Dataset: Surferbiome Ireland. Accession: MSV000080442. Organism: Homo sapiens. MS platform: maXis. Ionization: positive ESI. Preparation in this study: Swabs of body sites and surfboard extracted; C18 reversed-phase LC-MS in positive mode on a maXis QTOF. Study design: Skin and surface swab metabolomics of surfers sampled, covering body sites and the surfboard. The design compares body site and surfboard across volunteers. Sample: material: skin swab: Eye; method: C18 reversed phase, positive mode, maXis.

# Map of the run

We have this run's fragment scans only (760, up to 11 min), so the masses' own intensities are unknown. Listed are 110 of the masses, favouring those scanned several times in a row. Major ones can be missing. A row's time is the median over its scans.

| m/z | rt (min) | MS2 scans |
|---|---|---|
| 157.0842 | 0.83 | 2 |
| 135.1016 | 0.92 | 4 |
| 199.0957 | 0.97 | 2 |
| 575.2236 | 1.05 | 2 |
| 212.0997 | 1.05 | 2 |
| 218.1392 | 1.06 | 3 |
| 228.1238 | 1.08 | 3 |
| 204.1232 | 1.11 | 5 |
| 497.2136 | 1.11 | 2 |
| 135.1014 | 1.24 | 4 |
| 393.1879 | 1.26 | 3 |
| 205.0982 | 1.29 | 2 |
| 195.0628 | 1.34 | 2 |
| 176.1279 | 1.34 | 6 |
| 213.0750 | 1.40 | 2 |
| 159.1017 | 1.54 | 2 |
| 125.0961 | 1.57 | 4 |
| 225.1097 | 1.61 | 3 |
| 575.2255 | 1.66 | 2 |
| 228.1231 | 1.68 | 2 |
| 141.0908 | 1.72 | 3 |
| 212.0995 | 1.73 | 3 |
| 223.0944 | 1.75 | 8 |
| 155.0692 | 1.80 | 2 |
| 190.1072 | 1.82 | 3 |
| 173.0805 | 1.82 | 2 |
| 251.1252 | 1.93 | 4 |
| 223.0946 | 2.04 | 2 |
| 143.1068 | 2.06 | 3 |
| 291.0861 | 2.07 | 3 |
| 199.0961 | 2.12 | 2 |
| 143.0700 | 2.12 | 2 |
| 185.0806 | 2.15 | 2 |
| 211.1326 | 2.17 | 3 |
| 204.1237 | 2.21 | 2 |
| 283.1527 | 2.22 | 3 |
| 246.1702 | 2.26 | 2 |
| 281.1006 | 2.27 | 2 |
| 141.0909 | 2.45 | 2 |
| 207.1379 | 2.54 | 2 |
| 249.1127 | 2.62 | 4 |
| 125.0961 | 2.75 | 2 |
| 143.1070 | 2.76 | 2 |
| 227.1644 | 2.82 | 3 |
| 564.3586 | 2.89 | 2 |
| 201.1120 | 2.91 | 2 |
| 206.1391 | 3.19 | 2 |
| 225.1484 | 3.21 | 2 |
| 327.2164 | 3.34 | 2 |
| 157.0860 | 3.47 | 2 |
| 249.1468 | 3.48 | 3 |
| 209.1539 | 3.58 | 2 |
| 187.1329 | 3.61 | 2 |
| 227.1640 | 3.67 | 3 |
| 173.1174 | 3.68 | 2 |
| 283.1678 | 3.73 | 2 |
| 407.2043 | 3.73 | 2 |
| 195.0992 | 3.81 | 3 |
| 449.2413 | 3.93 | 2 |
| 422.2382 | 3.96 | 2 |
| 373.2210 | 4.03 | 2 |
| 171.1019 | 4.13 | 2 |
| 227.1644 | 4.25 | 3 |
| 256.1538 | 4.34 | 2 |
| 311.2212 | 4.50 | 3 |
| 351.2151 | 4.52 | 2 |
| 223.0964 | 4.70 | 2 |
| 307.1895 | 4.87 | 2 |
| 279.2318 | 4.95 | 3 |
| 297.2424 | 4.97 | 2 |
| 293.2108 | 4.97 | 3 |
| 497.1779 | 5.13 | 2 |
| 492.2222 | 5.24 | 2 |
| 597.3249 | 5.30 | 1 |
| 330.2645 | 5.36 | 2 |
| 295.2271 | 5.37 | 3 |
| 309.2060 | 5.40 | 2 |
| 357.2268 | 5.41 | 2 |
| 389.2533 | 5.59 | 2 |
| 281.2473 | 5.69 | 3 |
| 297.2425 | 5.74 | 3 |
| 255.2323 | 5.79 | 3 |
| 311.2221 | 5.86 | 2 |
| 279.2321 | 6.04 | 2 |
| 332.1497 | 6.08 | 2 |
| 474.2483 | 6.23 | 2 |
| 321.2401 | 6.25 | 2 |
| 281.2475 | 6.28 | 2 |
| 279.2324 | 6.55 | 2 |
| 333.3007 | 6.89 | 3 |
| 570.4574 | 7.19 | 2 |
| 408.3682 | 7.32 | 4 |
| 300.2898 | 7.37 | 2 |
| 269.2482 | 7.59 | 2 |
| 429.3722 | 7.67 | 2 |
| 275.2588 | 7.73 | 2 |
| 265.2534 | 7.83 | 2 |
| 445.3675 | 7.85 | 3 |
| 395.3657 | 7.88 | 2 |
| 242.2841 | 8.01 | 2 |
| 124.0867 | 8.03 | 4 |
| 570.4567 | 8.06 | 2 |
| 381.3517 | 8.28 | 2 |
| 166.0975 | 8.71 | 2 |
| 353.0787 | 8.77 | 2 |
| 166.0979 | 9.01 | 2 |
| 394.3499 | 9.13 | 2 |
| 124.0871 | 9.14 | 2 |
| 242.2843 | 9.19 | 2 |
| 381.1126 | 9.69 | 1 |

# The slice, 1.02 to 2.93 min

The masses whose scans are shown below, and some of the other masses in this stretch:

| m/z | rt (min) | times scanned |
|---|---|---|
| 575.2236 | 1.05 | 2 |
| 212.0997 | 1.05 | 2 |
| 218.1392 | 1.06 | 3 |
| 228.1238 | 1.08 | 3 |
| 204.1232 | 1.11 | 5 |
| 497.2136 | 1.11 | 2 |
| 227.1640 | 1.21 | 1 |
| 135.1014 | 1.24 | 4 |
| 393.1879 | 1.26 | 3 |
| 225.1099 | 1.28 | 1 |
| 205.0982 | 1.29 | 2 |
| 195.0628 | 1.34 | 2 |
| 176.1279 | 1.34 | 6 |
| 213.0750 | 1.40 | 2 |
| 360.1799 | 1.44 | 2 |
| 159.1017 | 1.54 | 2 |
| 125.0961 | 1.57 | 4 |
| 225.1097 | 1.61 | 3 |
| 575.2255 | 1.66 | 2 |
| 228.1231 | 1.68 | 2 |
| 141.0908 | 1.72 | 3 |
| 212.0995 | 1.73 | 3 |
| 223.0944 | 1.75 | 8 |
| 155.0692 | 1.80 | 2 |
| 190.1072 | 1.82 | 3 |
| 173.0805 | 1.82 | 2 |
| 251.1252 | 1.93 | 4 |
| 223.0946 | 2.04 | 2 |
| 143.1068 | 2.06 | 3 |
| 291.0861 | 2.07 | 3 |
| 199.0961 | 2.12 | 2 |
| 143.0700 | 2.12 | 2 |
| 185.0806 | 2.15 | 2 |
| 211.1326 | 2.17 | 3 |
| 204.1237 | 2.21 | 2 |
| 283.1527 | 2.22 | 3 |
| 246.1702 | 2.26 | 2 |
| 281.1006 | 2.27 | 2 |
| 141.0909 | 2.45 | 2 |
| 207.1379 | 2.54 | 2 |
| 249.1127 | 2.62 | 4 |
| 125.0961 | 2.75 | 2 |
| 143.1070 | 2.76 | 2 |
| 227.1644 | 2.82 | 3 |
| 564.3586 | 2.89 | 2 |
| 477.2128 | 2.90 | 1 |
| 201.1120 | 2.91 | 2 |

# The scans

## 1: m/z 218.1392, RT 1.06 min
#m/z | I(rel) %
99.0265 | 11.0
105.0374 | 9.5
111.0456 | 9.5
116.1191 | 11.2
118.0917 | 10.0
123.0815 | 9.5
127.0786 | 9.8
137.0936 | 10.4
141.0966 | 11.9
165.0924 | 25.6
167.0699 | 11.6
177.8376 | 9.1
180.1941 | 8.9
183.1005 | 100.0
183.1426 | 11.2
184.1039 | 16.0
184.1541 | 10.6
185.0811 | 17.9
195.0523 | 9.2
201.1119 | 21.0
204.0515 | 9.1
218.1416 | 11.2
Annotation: Ion formula C10H20NO4+; adduct and structure open.
Peak assignments: 183.1005 C10H15O3+ (H2O + NH3 lost); 201.1119 C10H17O4+ (NH3 lost)

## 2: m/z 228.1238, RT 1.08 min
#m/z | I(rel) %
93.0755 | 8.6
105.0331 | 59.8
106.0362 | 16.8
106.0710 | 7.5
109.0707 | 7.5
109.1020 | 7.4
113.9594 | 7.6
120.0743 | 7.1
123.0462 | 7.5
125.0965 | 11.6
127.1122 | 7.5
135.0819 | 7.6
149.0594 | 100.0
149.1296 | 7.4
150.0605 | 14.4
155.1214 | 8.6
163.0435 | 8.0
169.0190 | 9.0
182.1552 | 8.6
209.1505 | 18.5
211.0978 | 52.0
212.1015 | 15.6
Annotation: Ion formula C11H18NO4+; adduct and structure open.
Peak assignments: 105.0331 C7H5O+; 109.1020 C8H13+; 125.0965 C8H13O+; 127.1122 C8H15O+; 149.0594 C9H9O2+; 211.0978 C11H15O4+ (NH3 lost)

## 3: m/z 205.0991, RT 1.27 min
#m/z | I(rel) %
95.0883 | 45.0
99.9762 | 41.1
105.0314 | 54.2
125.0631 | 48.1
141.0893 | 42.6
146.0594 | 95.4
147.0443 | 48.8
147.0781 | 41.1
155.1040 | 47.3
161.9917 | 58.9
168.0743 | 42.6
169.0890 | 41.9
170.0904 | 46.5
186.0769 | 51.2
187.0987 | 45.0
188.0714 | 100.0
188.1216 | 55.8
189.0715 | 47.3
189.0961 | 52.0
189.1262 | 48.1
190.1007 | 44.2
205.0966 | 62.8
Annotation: Ion formula C11H13N2O2+; adduct and structure open. This scan alone may not settle the call. Much of the strong signal is not assigned to this ion.

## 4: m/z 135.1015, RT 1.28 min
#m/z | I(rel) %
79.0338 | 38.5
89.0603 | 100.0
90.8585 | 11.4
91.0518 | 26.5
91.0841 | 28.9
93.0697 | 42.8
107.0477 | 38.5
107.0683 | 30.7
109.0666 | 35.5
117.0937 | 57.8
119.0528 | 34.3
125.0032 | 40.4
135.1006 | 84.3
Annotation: Likely formula C6H14O3 ([M+H]+, ion C6H15O3+). Much of the strong signal is not assigned to this ion.

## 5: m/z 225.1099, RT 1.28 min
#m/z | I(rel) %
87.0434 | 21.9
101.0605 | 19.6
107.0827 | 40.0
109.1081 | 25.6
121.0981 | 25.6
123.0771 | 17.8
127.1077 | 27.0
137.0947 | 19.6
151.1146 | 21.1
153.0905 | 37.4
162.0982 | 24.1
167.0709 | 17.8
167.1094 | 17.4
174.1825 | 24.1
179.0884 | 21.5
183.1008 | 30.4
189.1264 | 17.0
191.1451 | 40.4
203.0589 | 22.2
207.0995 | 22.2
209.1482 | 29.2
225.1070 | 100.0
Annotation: Precursor loses H2O to 207.0995. By mass alone: 101.0605 C5H9O2+, 87.0434 C4H7O2+. No confident formula. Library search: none.

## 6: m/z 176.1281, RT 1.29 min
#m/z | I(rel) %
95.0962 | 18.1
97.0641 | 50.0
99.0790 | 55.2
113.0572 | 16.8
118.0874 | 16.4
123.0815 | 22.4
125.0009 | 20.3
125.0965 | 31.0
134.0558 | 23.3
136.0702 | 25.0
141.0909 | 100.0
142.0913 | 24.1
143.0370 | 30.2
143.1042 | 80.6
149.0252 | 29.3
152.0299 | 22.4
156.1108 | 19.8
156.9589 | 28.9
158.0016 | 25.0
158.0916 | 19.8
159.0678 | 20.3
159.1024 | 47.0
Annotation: Ion formula C8H18NO3+; adduct and structure open. Much of the strong signal is not assigned to this ion.

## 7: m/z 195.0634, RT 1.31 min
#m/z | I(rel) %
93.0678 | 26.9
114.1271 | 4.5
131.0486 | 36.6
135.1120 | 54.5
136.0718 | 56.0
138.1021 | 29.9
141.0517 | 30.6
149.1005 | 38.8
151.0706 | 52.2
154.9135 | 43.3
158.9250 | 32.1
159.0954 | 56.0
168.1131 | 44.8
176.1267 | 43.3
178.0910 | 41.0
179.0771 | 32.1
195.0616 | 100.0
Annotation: Best ion formula, uncertain: C8H12NaO4+. Another ion of the same compound would help confirm this. Much of the strong signal is not assigned to this ion.

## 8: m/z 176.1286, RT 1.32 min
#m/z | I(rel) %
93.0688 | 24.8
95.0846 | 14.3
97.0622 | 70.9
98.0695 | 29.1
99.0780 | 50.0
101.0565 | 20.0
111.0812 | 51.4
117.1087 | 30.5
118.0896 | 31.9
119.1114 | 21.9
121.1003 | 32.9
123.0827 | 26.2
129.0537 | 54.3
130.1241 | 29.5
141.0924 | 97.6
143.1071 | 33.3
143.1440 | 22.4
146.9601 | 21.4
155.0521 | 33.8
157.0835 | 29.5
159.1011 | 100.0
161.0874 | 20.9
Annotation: Ion formula C8H18NO3+; adduct and structure open. Much of the strong signal is not assigned to this ion.

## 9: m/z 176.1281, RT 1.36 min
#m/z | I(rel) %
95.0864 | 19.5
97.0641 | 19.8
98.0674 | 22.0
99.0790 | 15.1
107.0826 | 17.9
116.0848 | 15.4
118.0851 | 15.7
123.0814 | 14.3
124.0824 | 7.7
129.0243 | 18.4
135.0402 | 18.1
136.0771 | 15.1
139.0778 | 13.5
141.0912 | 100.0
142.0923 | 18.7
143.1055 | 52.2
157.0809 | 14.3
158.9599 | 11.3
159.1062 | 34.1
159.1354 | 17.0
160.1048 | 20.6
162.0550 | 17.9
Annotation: Best ion formula, uncertain: C8H18NO3+.

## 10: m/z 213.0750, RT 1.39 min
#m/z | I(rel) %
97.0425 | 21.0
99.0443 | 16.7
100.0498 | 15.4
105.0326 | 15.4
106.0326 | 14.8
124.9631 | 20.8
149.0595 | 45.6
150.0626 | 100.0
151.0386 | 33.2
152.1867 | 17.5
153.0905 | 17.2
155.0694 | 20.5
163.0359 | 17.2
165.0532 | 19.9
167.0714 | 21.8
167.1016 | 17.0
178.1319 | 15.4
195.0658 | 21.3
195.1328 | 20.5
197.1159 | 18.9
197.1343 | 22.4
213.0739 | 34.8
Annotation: Best ion formula, uncertain: C10H13O5+. This scan alone may not settle the call. Much of the strong signal is not assigned to this ion.

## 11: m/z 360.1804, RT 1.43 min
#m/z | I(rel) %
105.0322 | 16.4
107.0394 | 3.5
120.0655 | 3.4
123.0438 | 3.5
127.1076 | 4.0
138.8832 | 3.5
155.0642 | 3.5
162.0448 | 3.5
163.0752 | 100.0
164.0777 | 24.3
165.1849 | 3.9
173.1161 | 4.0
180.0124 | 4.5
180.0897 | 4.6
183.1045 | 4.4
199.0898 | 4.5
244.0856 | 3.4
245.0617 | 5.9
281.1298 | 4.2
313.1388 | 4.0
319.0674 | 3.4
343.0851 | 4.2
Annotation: Best ion formula, uncertain: C20H26NO5+.
Peak assignments: 163.0752 C10H11O2+; 173.1161 C9H17O3+

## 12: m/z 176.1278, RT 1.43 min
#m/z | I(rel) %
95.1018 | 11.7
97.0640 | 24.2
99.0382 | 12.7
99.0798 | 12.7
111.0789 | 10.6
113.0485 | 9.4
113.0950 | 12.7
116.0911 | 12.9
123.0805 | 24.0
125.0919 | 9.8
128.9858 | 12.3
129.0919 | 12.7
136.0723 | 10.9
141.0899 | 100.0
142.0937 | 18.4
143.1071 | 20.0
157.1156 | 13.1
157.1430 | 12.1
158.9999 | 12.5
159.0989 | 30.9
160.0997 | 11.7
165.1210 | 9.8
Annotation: Best ion formula, uncertain: C8H18NO3+.

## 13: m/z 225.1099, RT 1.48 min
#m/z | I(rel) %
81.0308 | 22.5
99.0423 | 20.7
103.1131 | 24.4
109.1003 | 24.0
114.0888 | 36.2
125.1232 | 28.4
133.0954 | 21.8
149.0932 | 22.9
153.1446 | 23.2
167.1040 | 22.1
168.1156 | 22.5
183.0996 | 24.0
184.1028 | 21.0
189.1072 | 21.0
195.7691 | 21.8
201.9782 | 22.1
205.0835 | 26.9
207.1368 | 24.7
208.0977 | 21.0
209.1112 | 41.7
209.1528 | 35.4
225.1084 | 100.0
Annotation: Best ion formula, uncertain: C10H18NaO4+. This spectrum alone may not be enough to confirm it.

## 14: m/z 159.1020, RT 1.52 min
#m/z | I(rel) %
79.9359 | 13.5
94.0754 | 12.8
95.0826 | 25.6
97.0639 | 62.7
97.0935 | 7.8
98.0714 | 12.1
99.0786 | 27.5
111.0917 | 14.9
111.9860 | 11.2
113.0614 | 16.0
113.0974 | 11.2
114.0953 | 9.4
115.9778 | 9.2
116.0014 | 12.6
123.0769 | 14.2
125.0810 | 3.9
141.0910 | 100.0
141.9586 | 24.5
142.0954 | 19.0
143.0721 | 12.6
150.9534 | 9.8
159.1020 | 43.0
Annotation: Ion formula C8H15O3+; adduct and structure open. This scan alone may not settle the call.

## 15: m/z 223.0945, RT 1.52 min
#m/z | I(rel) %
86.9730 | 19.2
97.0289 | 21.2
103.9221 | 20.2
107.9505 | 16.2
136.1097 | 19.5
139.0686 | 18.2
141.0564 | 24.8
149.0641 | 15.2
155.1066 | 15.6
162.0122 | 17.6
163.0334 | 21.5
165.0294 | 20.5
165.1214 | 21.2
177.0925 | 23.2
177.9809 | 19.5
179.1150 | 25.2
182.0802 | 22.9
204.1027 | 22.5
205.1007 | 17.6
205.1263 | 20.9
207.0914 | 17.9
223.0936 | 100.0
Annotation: Best ion formula, uncertain: C10H16NaO4+. Another ion of the same compound would help confirm this. Much of the strong signal is not assigned to this ion.

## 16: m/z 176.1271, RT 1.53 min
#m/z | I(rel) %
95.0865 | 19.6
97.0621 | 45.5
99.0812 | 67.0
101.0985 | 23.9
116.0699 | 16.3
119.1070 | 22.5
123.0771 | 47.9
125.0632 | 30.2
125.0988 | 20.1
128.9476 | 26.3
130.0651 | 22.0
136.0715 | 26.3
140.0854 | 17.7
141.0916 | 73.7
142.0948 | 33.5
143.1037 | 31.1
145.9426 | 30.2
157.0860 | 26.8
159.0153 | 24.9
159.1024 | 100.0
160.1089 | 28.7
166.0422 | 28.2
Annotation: By mass alone: 159.1024 C8H15O3+, 119.1070 C6H15O2+, 116.0699 C5H10NO2+, 99.0812 C6H11O+. No confident formula. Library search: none.

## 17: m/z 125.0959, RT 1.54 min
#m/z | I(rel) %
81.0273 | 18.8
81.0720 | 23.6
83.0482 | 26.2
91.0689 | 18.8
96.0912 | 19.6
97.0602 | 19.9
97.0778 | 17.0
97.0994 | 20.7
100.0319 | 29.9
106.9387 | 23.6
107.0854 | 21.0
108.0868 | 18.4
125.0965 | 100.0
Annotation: Likely formula C8H12O ([M+H]+, ion C8H13O+).

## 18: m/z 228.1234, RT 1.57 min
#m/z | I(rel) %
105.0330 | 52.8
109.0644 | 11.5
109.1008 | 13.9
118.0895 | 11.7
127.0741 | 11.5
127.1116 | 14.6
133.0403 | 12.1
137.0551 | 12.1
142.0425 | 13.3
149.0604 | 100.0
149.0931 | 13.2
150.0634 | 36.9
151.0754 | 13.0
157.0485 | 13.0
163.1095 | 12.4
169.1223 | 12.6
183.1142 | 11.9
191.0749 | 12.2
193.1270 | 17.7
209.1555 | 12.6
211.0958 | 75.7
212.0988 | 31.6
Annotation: Ion formula C11H18NO4+; adduct and structure open.
Peak assignments: 105.0330 C7H5O+; 109.0644 C7H9O+; 109.1008 C8H13+; 127.1116 C8H15O+; 149.0604 C9H9O2+; 151.0754 C9H11O2+ (C2H7NO2 lost); 157.0485 C7H9O4+ (C4H9N lost); 169.1223 C10H17O2+ (CHNO2 lost); 211.0958 C11H15O4+ (NH3 lost)

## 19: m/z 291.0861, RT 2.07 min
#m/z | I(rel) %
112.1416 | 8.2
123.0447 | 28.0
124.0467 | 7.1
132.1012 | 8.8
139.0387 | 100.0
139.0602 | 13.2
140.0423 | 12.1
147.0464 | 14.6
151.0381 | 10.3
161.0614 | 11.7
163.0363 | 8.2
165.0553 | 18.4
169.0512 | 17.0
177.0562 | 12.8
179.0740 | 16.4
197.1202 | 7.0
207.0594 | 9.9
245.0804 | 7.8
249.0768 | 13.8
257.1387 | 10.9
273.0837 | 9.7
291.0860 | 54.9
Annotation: Ion formula C15H15O6+; adduct and structure open. Likely class: Flavonoids.
Structure candidates for C15H14O6 [M+H]+, most likely first: epicatechin, Oc1cc(O)c2c(c1)OC(c1ccc(O)c(O)c1)C(O)C2 (0.24); something else (0.76)
Peak assignments: 123.0447 C7H7O2+; 139.0387 C7H7O3+; 151.0381 C8H7O3+; 165.0553 C9H9O3+; 245.0804 C14H13O4+ (CH2O2 lost); 249.0768 C13H13O5+ (C2H2O lost); 291.0860 precursor

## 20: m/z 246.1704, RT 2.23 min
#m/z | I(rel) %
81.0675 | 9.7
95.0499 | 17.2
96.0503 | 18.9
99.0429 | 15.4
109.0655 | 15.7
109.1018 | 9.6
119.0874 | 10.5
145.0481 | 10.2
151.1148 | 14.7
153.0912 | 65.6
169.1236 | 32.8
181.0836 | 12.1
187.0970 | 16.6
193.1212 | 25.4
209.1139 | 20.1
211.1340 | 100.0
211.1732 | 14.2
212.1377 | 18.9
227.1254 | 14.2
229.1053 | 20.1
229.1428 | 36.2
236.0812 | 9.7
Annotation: Ion formula C12H24NO4+; adduct and structure open.
Peak assignments: 95.0499 C6H7O+; 109.0655 C7H9O+; 109.1018 C8H13+; 153.0912 C9H13O2+; 187.0970 C9H15O4+ (C3H9N lost); 193.1212 C12H17O2+ (2 H2O + NH3 lost); 211.1340 C12H19O3+ (H2O + NH3 lost); 229.1428 C12H21O4+ (NH3 lost)

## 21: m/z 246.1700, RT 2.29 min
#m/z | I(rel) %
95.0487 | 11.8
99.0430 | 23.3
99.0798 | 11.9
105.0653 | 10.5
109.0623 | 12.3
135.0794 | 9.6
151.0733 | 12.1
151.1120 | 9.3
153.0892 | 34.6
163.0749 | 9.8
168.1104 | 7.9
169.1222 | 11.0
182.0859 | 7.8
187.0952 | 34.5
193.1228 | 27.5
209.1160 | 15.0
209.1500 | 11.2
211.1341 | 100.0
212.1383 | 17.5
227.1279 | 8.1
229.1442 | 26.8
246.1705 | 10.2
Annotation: Ion formula C12H24NO4+; adduct and structure open.
Peak assignments: 95.0487 C6H7O+; 99.0798 C6H11O+; 151.1120 C10H15O+; 169.1222 C10H17O2+ (C2H7NO2 lost); 193.1228 C12H17O2+ (2 H2O + NH3 lost); 211.1341 C12H19O3+ (H2O + NH3 lost); 229.1442 C12H21O4+ (NH3 lost); 246.1705 precursor

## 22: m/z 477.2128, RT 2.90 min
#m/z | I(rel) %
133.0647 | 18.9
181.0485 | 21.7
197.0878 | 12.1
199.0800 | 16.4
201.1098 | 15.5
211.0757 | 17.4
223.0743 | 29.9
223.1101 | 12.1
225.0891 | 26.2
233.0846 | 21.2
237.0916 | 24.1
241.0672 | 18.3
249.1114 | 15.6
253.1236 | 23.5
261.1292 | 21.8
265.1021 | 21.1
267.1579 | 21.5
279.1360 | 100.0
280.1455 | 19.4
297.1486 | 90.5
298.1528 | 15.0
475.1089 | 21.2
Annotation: Likely formula C25H32O9 ([M+H]+, ion C25H33O9+).

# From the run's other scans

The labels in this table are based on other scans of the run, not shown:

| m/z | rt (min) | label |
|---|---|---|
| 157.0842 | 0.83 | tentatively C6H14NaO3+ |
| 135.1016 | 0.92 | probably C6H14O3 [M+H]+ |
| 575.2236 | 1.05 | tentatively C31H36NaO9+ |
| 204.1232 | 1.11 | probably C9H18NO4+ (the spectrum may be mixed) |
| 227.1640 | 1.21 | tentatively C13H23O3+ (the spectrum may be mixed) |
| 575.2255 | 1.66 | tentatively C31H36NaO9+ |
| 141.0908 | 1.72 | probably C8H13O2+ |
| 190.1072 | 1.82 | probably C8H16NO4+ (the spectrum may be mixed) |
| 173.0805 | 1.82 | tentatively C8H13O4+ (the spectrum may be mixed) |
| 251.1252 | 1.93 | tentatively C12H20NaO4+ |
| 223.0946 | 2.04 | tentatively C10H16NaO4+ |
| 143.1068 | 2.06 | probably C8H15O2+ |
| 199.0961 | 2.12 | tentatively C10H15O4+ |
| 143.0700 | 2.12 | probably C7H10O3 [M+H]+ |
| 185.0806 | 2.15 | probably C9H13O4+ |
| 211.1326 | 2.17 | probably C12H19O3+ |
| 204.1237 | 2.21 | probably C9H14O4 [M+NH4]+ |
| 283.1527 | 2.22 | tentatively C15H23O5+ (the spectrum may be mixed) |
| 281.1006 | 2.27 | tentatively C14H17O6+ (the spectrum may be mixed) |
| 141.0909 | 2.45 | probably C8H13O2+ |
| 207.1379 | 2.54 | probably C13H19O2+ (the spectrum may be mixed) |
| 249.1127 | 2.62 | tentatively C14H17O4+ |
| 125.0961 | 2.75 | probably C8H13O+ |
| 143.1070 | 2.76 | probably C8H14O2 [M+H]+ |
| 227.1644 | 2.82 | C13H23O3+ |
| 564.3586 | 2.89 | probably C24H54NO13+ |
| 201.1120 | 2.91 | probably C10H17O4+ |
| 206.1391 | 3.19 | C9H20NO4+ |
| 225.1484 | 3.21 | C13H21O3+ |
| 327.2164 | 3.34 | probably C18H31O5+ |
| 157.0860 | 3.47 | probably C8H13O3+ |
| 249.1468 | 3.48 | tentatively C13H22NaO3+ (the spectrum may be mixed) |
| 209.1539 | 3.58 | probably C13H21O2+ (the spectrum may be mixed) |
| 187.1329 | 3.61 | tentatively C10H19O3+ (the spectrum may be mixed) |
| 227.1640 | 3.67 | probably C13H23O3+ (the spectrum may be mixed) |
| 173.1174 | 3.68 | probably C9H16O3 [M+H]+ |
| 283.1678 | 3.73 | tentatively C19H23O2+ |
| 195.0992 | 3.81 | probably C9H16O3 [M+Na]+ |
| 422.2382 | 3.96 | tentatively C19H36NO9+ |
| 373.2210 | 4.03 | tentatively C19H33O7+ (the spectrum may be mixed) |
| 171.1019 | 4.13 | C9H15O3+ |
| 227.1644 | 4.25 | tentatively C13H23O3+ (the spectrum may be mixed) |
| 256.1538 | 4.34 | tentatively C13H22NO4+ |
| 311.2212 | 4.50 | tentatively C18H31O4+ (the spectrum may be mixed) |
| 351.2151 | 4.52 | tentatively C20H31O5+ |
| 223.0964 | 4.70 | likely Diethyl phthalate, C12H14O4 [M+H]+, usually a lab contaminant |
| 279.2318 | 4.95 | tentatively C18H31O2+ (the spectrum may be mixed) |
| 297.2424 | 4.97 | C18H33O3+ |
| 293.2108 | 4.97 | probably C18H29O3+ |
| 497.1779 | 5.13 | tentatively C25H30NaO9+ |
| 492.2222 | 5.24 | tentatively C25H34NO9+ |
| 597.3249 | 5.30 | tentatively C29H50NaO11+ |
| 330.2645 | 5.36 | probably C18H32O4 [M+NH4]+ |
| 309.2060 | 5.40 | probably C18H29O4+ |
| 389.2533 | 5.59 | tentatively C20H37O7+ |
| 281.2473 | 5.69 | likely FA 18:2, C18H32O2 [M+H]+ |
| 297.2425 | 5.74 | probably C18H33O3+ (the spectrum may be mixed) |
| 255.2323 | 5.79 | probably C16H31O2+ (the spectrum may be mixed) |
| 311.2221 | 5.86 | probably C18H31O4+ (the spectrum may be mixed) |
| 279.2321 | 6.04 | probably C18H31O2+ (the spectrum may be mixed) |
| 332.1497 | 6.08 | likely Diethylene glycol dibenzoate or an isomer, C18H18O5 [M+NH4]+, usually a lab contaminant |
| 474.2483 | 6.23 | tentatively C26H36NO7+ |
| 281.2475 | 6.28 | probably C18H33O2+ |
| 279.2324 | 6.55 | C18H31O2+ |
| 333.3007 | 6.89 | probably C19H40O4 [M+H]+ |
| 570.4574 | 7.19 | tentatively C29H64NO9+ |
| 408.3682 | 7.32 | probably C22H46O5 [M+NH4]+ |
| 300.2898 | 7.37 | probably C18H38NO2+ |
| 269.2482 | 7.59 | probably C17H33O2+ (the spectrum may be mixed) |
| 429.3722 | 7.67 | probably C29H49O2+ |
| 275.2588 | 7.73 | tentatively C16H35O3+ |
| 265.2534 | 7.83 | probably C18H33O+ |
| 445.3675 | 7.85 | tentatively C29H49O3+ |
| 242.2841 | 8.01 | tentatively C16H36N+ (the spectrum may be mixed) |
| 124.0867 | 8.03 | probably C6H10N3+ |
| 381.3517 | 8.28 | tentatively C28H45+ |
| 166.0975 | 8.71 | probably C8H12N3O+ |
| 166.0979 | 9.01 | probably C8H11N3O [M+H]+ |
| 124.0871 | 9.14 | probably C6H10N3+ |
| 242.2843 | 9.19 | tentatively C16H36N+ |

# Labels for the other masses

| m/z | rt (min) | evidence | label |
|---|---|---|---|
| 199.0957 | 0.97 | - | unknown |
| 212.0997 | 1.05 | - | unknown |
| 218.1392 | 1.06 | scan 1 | C10H20NO4+ |
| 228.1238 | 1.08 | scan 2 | C11H18NO4+ |
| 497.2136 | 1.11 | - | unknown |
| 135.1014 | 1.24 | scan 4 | probably C6H14O3 [M+H]+ (the spectrum may be mixed) |
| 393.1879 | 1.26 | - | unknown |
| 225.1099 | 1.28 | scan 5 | unknown |
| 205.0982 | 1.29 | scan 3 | probably C11H13N2O2+ (the spectrum may be mixed) |
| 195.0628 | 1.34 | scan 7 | tentatively C8H12NaO4+ (the spectrum may be mixed) |
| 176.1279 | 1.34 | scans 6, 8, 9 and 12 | probably C8H18NO3+ (the spectrum may be mixed) |
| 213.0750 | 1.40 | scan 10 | tentatively C10H13O5+ (the spectrum may be mixed) |
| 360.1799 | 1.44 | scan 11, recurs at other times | tentatively C20H26NO5+ (perhaps background, or a peak's tail) |
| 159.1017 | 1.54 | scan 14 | probably C8H15O3+ |
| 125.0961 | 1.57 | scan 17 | probably C8H12O [M+H]+ |
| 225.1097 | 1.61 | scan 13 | tentatively C10H18NaO4+ |
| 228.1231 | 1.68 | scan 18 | C11H18NO4+ |
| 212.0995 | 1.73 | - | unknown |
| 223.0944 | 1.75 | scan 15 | tentatively C10H16NaO4+ (the spectrum may be mixed) |
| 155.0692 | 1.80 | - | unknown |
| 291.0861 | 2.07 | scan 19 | C15H15O6+ |
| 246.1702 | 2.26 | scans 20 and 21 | C12H24NO4+ |
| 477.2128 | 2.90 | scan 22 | probably C25H32O9 [M+H]+ |
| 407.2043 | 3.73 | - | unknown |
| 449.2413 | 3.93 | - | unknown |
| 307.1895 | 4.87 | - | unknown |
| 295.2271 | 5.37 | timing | probably [M+H-H2O]+ of the molecule that gives 330.2645 (C18H32O4) |
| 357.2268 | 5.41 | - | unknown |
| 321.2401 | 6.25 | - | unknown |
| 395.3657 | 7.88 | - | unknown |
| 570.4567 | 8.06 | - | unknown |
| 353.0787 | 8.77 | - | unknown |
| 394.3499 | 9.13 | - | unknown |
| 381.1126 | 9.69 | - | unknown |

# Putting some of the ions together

- At 5.36 min, 2 masses probably come from one molecule, C18H32O4: 330.2645 [M+NH4]+ and 295.2271 [M+H-H2O]+.